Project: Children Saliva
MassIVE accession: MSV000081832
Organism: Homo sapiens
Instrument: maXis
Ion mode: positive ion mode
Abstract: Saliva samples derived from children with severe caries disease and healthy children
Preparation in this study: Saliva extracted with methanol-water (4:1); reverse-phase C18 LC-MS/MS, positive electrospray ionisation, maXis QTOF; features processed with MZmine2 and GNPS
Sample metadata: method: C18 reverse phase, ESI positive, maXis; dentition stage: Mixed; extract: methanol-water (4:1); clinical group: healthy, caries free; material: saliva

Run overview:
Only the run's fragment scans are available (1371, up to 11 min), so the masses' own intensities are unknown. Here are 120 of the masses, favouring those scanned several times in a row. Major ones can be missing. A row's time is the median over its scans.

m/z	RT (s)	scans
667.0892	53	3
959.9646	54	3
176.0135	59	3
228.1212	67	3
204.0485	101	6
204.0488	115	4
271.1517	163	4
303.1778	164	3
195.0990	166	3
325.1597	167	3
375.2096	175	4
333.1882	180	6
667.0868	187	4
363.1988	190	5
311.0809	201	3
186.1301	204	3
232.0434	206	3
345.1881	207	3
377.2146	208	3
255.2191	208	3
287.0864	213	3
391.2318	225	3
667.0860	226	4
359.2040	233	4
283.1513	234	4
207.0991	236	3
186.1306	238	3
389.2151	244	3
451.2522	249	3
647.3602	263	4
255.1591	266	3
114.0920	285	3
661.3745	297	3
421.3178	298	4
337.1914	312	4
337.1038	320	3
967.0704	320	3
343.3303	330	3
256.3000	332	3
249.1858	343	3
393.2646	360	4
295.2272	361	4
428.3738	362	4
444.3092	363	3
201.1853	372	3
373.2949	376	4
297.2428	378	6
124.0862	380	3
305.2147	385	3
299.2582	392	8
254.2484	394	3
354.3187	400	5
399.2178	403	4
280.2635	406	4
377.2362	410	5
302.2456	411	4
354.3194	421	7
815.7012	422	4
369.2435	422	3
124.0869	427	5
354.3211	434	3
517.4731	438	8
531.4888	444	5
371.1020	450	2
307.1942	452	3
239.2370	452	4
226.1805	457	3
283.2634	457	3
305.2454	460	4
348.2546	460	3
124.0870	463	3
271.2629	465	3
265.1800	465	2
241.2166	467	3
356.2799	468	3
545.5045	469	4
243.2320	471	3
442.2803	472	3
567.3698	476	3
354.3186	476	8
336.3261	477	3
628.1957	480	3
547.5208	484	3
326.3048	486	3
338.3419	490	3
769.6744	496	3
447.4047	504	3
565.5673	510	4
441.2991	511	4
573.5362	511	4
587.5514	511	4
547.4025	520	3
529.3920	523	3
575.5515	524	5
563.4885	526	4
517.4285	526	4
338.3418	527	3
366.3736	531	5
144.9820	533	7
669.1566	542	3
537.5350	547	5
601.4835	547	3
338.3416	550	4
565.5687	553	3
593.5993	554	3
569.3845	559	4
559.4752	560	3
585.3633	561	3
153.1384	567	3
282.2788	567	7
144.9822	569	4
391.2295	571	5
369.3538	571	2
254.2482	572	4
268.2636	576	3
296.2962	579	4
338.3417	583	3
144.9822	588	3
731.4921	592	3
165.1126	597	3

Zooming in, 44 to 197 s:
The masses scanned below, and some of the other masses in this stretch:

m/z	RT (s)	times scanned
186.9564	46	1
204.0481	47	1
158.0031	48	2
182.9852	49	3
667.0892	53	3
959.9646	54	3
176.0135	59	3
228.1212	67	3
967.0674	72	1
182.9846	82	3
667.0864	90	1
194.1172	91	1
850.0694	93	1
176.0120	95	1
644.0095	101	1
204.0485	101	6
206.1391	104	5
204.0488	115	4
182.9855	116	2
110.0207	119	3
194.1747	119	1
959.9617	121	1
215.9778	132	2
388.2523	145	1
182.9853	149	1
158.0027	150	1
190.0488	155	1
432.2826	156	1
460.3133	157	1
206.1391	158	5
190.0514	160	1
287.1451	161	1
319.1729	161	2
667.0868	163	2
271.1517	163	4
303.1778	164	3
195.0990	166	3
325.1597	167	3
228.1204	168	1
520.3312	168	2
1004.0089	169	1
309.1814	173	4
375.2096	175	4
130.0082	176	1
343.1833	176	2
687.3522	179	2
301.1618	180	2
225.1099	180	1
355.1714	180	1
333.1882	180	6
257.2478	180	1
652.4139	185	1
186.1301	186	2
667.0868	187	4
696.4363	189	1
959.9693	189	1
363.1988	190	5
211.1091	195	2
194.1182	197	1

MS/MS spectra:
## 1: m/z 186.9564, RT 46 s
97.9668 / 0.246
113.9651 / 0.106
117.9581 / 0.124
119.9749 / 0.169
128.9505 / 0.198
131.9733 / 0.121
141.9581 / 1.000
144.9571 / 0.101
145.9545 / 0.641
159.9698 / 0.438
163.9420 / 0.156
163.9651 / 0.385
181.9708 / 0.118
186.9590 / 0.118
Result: Reads as inorganic or metal-containing ion. Estimated probability 0.80.

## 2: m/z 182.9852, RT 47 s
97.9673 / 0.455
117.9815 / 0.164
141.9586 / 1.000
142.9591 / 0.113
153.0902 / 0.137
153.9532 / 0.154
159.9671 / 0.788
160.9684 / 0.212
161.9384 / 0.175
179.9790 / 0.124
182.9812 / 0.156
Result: Probably not a sample metabolite as such: iron adduct ion, FeC5H7N2O2+. Estimated probability 0.70.

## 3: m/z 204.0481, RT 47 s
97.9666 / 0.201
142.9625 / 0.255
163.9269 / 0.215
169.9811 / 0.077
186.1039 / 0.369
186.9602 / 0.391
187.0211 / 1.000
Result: The ion is C8H11FNO2S+. A better scan would help confirm this.

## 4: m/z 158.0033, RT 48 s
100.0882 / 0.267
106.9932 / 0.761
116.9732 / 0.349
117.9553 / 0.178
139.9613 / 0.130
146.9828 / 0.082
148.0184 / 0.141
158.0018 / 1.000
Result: Reads as inorganic or metal-containing ion. A better scan would help confirm this. Estimated probability 0.56.

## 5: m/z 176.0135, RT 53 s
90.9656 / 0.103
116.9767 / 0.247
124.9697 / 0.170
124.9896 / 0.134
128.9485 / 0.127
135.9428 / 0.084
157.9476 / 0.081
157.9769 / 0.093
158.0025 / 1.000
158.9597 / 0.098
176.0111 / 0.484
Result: Probably not a sample metabolite as such: iron adduct ion, FeC5H12O3+. A better scan would help confirm this. Estimated probability 0.75.

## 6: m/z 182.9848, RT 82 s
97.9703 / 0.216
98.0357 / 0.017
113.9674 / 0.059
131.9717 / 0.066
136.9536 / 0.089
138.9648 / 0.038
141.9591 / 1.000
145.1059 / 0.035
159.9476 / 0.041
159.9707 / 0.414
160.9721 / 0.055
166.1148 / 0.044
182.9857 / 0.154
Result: Reads as inorganic or metal-containing ion. Estimated probability 0.80.

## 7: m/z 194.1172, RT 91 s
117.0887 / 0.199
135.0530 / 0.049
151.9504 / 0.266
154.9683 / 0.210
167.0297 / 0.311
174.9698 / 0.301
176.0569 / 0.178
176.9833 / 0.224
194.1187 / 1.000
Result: Best ion formula, uncertain: C11H16NO2+. A better scan would help confirm this. Much of the strong signal is not assigned to this ion.

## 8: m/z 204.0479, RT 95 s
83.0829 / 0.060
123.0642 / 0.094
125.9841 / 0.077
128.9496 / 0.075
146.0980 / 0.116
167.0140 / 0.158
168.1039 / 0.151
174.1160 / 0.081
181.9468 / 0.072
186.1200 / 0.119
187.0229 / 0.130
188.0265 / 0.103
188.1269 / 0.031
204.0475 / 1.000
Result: The ion is C8H11FNO2S+. A better scan would help confirm this.

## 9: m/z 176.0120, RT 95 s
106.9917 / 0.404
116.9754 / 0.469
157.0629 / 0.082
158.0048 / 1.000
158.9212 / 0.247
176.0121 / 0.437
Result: Probably not a sample metabolite as such: iron adduct ion, FeC5H12O3+. A better scan would help confirm this. Estimated probability 0.59.

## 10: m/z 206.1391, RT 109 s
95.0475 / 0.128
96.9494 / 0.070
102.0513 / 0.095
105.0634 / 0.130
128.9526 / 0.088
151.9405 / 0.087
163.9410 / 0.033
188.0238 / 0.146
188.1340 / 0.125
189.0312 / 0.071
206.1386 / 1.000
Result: The ion is C9H20NO4+. A better scan would help confirm this.

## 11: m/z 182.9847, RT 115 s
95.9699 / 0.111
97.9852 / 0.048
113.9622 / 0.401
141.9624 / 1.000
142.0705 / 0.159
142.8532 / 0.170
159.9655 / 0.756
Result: Reads as inorganic or metal-containing ion. Estimated probability 0.80.

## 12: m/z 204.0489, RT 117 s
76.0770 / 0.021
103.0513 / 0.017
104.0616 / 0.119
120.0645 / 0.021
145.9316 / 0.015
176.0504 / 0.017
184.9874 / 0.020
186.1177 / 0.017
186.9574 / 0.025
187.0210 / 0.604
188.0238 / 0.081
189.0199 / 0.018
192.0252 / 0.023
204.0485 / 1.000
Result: The ion is C8H11FNO2S+. A better scan would help confirm this. Estimated probability 0.97.
Assigned peaks: 104.0616 = C8H8+• | 187.0210 = C8H8FO2S+ (NH3 lost) | 204.0485 = C8H11FNO2S+ (precursor)

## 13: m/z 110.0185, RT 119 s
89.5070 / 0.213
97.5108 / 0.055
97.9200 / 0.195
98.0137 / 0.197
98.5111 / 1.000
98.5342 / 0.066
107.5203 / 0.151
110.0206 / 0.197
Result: Reads as inorganic or metal-containing ion. A better scan would help confirm this. Estimated probability 0.77.

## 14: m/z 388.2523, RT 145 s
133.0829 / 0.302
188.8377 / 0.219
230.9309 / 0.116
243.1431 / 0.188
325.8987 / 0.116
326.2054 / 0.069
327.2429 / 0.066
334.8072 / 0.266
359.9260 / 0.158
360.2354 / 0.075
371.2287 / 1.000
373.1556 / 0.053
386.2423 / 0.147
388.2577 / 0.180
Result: Best ion formula, uncertain: C16H38NO9+. A better scan would help confirm this.

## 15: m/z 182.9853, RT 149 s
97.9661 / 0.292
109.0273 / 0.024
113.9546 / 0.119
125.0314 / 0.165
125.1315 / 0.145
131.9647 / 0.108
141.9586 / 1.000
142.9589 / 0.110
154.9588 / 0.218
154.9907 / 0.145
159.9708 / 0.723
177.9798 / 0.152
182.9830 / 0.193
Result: Probably not a sample metabolite as such: iron adduct ion, FeC5H7N2O2+. Estimated probability 0.70.

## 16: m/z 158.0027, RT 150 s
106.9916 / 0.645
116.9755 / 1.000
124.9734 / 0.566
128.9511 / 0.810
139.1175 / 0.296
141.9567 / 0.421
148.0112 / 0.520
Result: Reads as inorganic or metal-containing ion. A better scan would help confirm this. Estimated probability 0.72.

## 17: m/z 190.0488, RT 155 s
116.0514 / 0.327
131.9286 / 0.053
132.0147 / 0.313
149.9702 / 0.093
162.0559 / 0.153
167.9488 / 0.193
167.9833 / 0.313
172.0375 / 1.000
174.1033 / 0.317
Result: Best ion formula, uncertain: C10H8NO3+. A better scan would help confirm this. Much of the strong signal is not assigned to this ion.

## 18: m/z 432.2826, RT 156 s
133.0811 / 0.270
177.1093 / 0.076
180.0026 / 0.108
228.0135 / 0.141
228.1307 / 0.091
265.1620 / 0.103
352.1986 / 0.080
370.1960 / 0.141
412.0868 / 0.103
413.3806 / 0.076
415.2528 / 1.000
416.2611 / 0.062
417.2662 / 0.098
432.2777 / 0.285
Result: [M+NH4]+ of C18H38O10; best candidate, uncertain: Nonaethylene glycol, OCCOCCOCCOCCOCCOCCOCCOCCOCCO. A better scan would help confirm this. Estimated probability 0.69.
Assigned peaks: 352.1986 = C15H30NO8+ | 415.2528 = C18H39O10+ (NH3 lost) | 432.2777 = C18H42NO10+ (precursor)
Chance of each structure for C18H38O10 [M+NH4]+: Nonaethylene glycol, OCCOCCOCCOCCOCCOCCOCCOCCOCCO, p=0.69 | none of these, p=0.31

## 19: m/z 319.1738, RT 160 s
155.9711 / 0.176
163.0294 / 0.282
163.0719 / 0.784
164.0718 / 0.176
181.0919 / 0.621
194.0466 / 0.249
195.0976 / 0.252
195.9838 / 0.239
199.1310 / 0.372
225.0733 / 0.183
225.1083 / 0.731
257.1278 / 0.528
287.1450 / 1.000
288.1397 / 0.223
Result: [M+H]+ of C11H22N6O5; a weak lead is COCN(CO)c1nc(NCO)nc(N(COC)COC)n1 or something close to it. A better scan would help confirm this. Estimated probability 0.51.
Assigned peaks: 181.0919 = C4H13N4O4+ (C7H10N2O lost) | 195.0976 = C6H15N2O5+ (C5H8N4 lost) | 199.1310 = C7H15N6O+ (C4H8O4 lost) | 225.0733 = C9H11N3O4+• | 225.1083 = C8H13N6O2+ | 287.1450 = C10H19N6O4+ (CH4O lost)
Chance of each structure for C11H22N6O5 [M+H]+: COCN(CO)c1nc(NCO)nc(N(COC)COC)n1, p=0.24 | COCNc1nc(N(CO)COC)nc(N(CO)COC)n1, p=0.19 | none of these, p=0.57

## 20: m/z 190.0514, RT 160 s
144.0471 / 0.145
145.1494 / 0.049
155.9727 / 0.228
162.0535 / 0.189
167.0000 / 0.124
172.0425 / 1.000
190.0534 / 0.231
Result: The ion is C10H8NO3+. A better scan would help confirm this.

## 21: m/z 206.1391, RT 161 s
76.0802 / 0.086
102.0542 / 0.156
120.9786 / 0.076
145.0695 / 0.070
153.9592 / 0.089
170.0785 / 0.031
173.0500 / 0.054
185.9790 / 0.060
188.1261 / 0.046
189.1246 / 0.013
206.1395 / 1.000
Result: [M+H]+ of C9H19NO4; best candidate, uncertain: Dexpanthenol, CC(C)(CO)C(O)C(=O)NCCCO.

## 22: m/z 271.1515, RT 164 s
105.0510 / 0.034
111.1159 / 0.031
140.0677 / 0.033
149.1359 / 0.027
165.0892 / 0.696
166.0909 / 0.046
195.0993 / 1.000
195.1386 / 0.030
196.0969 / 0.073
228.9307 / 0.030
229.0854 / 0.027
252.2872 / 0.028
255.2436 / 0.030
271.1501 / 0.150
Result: Best ion formula, uncertain: C10H19N6O3+. Another ion of the same compound would help confirm this. Estimated probability 0.86.
Assigned peaks: 195.0993 = C7H11N6O+ (C3H8O2 lost) | 271.1501 = C10H19N6O3+ (precursor)

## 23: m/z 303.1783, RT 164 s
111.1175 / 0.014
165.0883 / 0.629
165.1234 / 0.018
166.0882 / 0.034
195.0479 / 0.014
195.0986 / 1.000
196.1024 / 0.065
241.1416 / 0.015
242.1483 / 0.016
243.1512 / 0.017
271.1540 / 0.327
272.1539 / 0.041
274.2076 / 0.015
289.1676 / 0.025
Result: Best ion formula, uncertain: C11H23N6O4+. A better scan would help confirm this.

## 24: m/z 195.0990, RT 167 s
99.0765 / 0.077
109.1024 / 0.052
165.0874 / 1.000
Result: Best ion formula, uncertain: C9H16NaO3+. Estimated probability 0.86.
Assigned peaks: 165.0874 = C8H14NaO2+ (CH2O lost)

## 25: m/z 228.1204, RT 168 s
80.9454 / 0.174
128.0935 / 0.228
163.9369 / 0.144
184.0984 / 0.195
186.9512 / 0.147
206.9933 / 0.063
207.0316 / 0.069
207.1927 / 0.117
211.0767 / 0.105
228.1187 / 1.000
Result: The ion is C9H19NNaO4+. Another ion of the same compound would help confirm this.

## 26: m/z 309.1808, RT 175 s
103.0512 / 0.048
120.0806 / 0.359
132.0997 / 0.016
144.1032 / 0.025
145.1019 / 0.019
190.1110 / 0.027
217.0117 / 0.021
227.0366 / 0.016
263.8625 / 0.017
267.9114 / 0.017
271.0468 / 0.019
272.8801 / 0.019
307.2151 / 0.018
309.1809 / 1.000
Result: [M+H]+ of C16H24N2O4; a weak lead is Bestatin, CC(C)CC(NC(=O)C(O)C(N)Cc1ccccc1)C(=O)O or something close to it. Estimated probability 0.52.
Assigned peaks: 103.0512 = C3H7N2O2+ | 120.0806 = C8H10N+ (C8H15NO4 lost) | 145.1019 = C11H13+ (C5H12N2O4 lost) | 309.1809 = C16H25N2O4+ (precursor)
Chance of each structure for C16H24N2O4 [M+H]+: Bestatin, CC(C)CC(NC(=O)C(O)C(N)Cc1ccccc1)C(=O)O, p=0.32 | CCCCC(NC(=O)C(O)C(N)Cc1ccccc1)C(=O)O, p=0.10 | none of these, p=0.58

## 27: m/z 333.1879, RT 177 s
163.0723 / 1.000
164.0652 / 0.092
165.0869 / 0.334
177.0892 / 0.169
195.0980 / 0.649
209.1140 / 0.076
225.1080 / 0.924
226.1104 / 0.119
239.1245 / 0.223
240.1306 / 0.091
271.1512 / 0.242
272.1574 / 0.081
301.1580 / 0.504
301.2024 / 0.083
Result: Likely formula C12H24N6O5 ([M+H]+, ion C12H25N6O5+). Estimated probability 0.94.
Assigned peaks: 165.0869 = C5H13N2O4+ (C7H12N4O lost) | 195.0980 = C6H15N2O5+ (C6H10N4 lost) | 209.1140 = C7H17N2O5+ (C5H8N4 lost) | 239.1245 = C9H15N6O2+ | 271.1512 = C10H19N6O3+ (C2H6O2 lost)
Chance of each structure for C12H24N6O5 [M+H]+: COCN(COC)c1nc(NCO)nc(N(COC)COC)n1, p=0.47 | COCNc1nc(N(CO)COC)nc(N(COC)COC)n1, p=0.30 | none of these, p=0.23

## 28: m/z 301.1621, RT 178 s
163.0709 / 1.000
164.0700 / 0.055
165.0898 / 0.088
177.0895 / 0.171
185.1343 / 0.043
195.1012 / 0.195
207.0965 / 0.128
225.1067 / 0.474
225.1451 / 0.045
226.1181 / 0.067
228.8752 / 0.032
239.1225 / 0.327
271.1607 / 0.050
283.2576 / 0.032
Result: Likely formula C11H20N6O4 ([M+H]+, ion C11H21N6O4+). Estimated probability 0.93.
Assigned peaks: 163.0709 = C5H11N2O4+ (C6H10N4 lost) | 177.0895 = C9H11N3O+• | 195.1012 = C9H13N3O2+• | 225.1451 = C9H17N6O+ (C2H4O3 lost) | 226.1181 = C10H16N3O3+ (CH5N3O lost)
Chance of each structure: COCNc1nc(N(CO)COC)nc(N(CO)COC)n1 as [M+H-H2O]+, p=0.18 | COCNc1nc(NC(C)=O)nc(N(COC)COC)n1 as [M+H]+, p=0.07 | COCN(CO)c1nc(NCO)nc(N(COC)COC)n1 as [M+H-H2O]+, p=0.06 | COCNc1nc(N(C)COC)nc(N(C=O)COC)n1 as [M+H]+, p=0.04 | none of these, p=0.65

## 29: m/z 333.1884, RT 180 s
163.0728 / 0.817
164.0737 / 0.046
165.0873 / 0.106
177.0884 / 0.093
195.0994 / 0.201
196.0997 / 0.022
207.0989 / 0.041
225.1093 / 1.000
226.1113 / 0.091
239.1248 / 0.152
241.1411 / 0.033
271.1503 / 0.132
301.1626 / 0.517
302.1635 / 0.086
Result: Likely formula C12H24N6O5 ([M+H]+, ion C12H25N6O5+). Estimated probability 0.96.
Assigned peaks: 163.0728 = C6H7N6+ | 177.0884 = C7H9N6+ | 195.0994 = C9H13N3O2+• | 225.1093 = C10H15N3O3+• | 239.1248 = C9H15N6O2+ | 271.1503 = C10H19N6O3+ (C2H6O2 lost) | 301.1626 = C11H21N6O4+ (CH4O lost)
Chance of each structure for C12H24N6O5 [M+H]+: COCN(COC)c1nc(NCO)nc(N(COC)COC)n1, p=0.47 | COCNc1nc(N(CO)COC)nc(N(COC)COC)n1, p=0.30 | none of these, p=0.23

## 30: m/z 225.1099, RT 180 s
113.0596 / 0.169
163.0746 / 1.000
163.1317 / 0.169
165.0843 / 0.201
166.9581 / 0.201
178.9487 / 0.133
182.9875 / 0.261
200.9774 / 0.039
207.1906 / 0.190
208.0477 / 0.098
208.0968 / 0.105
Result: Best ion formula, uncertain: C10H18NaO4+.

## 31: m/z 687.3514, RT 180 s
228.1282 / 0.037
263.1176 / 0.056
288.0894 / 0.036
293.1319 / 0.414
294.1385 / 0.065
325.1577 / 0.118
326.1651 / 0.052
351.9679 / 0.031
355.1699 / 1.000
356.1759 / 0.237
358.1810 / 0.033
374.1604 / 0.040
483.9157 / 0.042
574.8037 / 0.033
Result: Appears at about the same time as scan 27, and together they fit one molecule, C12H24N6O5, as [M+H]+ there and [2M+Na]+ here. So this ion is probably C24H48N12NaO10+.

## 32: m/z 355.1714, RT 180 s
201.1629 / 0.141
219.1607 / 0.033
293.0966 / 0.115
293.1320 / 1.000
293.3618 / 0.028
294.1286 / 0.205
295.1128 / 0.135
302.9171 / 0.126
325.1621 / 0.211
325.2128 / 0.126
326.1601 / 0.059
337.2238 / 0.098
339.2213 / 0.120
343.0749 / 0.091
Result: Elutes with scan 27, and together they fit one molecule, C12H24N6O5, as [M+H]+ there and [M+Na]+ here. [M+Na]+ of C12H24N6O5; a weak lead is COCNc1nc(N(CO)COC)nc(N(COC)COC)n1 or something close to it. Another ion of the same compound would help confirm this. Estimated probability 0.51.
Assigned peaks: 293.1320 = C10H18N6NaO3+ (C2H6O2 lost) | 294.1286 = C11H19N4NaO4+• | 295.1128 = C9H16N6NaO4+ (C3H8O lost)

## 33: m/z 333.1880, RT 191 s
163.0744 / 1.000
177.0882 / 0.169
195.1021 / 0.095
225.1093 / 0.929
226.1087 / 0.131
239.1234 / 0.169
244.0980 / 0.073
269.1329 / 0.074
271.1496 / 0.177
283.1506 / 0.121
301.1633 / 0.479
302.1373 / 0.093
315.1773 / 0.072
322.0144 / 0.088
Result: Appears at about the same time as scan 32, and together they fit one molecule, C12H24N6O5, as [M+Na]+ there and [M+H]+ here. So this ion is probably C12H25N6O5+.
Assigned peaks: 177.0882 = C7H9N6+ | 225.1093 = C10H15N3O3+• | 239.1234 = C9H15N6O2+ | 271.1496 = C10H19N6O3+ (C2H6O2 lost) | 283.1506 = C11H19N6O3+ | 301.1633 = C11H21N6O4+ (CH4O lost) | 315.1773 = C12H23N6O4+ (H2O lost)
Chance of each structure for C12H24N6O5 [M+H]+: COCN(COC)c1nc(NCO)nc(N(COC)COC)n1, p=0.47 | COCNc1nc(N(CO)COC)nc(N(COC)COC)n1, p=0.30 | none of these, p=0.23

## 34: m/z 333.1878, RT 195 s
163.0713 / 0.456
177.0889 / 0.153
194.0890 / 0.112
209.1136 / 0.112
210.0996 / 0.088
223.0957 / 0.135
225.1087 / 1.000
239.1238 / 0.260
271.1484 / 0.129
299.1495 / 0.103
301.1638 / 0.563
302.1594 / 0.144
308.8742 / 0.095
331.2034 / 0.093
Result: This mass peaks at the same time as that of scan 32, and the two masses fit one molecule, C12H24N6O5, as [M+Na]+ there and [M+H]+ here. So this ion is probably C12H25N6O5+.

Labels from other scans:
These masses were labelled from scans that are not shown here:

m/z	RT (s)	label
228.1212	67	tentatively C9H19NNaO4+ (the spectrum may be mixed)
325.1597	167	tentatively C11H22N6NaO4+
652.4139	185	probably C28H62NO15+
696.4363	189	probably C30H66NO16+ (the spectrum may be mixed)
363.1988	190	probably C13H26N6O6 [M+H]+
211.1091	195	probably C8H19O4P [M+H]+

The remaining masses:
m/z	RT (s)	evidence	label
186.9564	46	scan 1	probably an inorganic or metal-containing ion
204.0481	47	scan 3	probably C8H11FNO2S+
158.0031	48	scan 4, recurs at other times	probably an inorganic or metal-containing ion (perhaps background, or a peak's tail)
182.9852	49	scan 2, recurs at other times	probably an iron adduct ion (perhaps background, or a peak's tail)
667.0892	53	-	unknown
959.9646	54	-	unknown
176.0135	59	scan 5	probably an iron adduct ion
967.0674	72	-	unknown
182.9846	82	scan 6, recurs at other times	probably an inorganic or metal-containing ion (perhaps background, or a peak's tail)
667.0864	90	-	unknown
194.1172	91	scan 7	tentatively C11H16NO2+ (the spectrum may be mixed)
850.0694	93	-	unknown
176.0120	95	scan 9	probably an iron adduct ion
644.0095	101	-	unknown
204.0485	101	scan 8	probably C8H11FNO2S+
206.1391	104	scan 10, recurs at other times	probably C9H20NO4+ (perhaps background, or a peak's tail)
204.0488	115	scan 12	probably C8H11FNO2S+
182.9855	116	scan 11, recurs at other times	probably an inorganic or metal-containing ion (perhaps background, or a peak's tail)
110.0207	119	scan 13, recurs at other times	probably an inorganic or metal-containing ion (perhaps background, or a peak's tail)
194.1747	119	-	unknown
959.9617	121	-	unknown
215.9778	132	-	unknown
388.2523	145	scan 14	tentatively C16H38NO9+
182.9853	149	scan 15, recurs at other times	probably an iron adduct ion (perhaps background, or a peak's tail)
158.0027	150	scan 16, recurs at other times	probably an inorganic or metal-containing ion (perhaps background, or a peak's tail)
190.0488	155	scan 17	tentatively C10H8NO3+ (the spectrum may be mixed)
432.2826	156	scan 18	tentatively Nonaethylene glycol, C18H38O10 [M+NH4]+, usually a lab contaminant
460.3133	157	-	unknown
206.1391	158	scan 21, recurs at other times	tentatively Dexpanthenol, C9H19NO4 [M+H]+ (perhaps background, or a peak's tail)
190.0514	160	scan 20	probably C10H8NO3+
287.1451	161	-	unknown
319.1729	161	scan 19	tentatively COCN(CO)c1nc(NCO)nc(N(COC)COC)n1 or an isomer, C11H22N6O5 [M+H]+, usually a lab contaminant
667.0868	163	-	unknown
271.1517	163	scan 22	tentatively C10H19N6O3+
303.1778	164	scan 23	tentatively C11H23N6O4+
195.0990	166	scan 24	tentatively C9H16NaO3+
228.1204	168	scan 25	probably C9H19NNaO4+
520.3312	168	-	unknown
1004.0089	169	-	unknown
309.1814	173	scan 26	tentatively Bestatin or an isomer, C16H24N2O4 [M+H]+
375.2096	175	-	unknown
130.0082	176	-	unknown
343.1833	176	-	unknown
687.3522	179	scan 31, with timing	probably [2M+Na]+ of the molecule that gives 355.1714 (tentatively COCNc1nc(N(CO)COC)nc(N(COC)COC)n1 or an isomer), usually a lab contaminant
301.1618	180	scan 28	probably C11H20N6O4 [M+H]+
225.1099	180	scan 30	tentatively C10H18NaO4+
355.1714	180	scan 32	tentatively COCNc1nc(N(CO)COC)nc(N(COC)COC)n1 or an isomer, C12H24N6O5 [M+Na]+, usually a lab contaminant
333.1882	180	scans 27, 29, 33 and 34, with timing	probably [M+H]+ of the molecule that gives 355.1714 (tentatively COCNc1nc(N(CO)COC)nc(N(COC)COC)n1 or an isomer), usually a lab contaminant
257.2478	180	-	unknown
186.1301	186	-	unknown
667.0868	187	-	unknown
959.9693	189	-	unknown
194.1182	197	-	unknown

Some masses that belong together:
- At 180 s, 3 masses probably come from one molecule, tentatively COCNc1nc(N(CO)COC)nc(N(COC)COC)n1 or an isomer (C12H24N6O5), usually a lab contaminant: 355.1714 [M+Na]+, 333.1882 [M+H]+ and 687.3522 [2M+Na]+.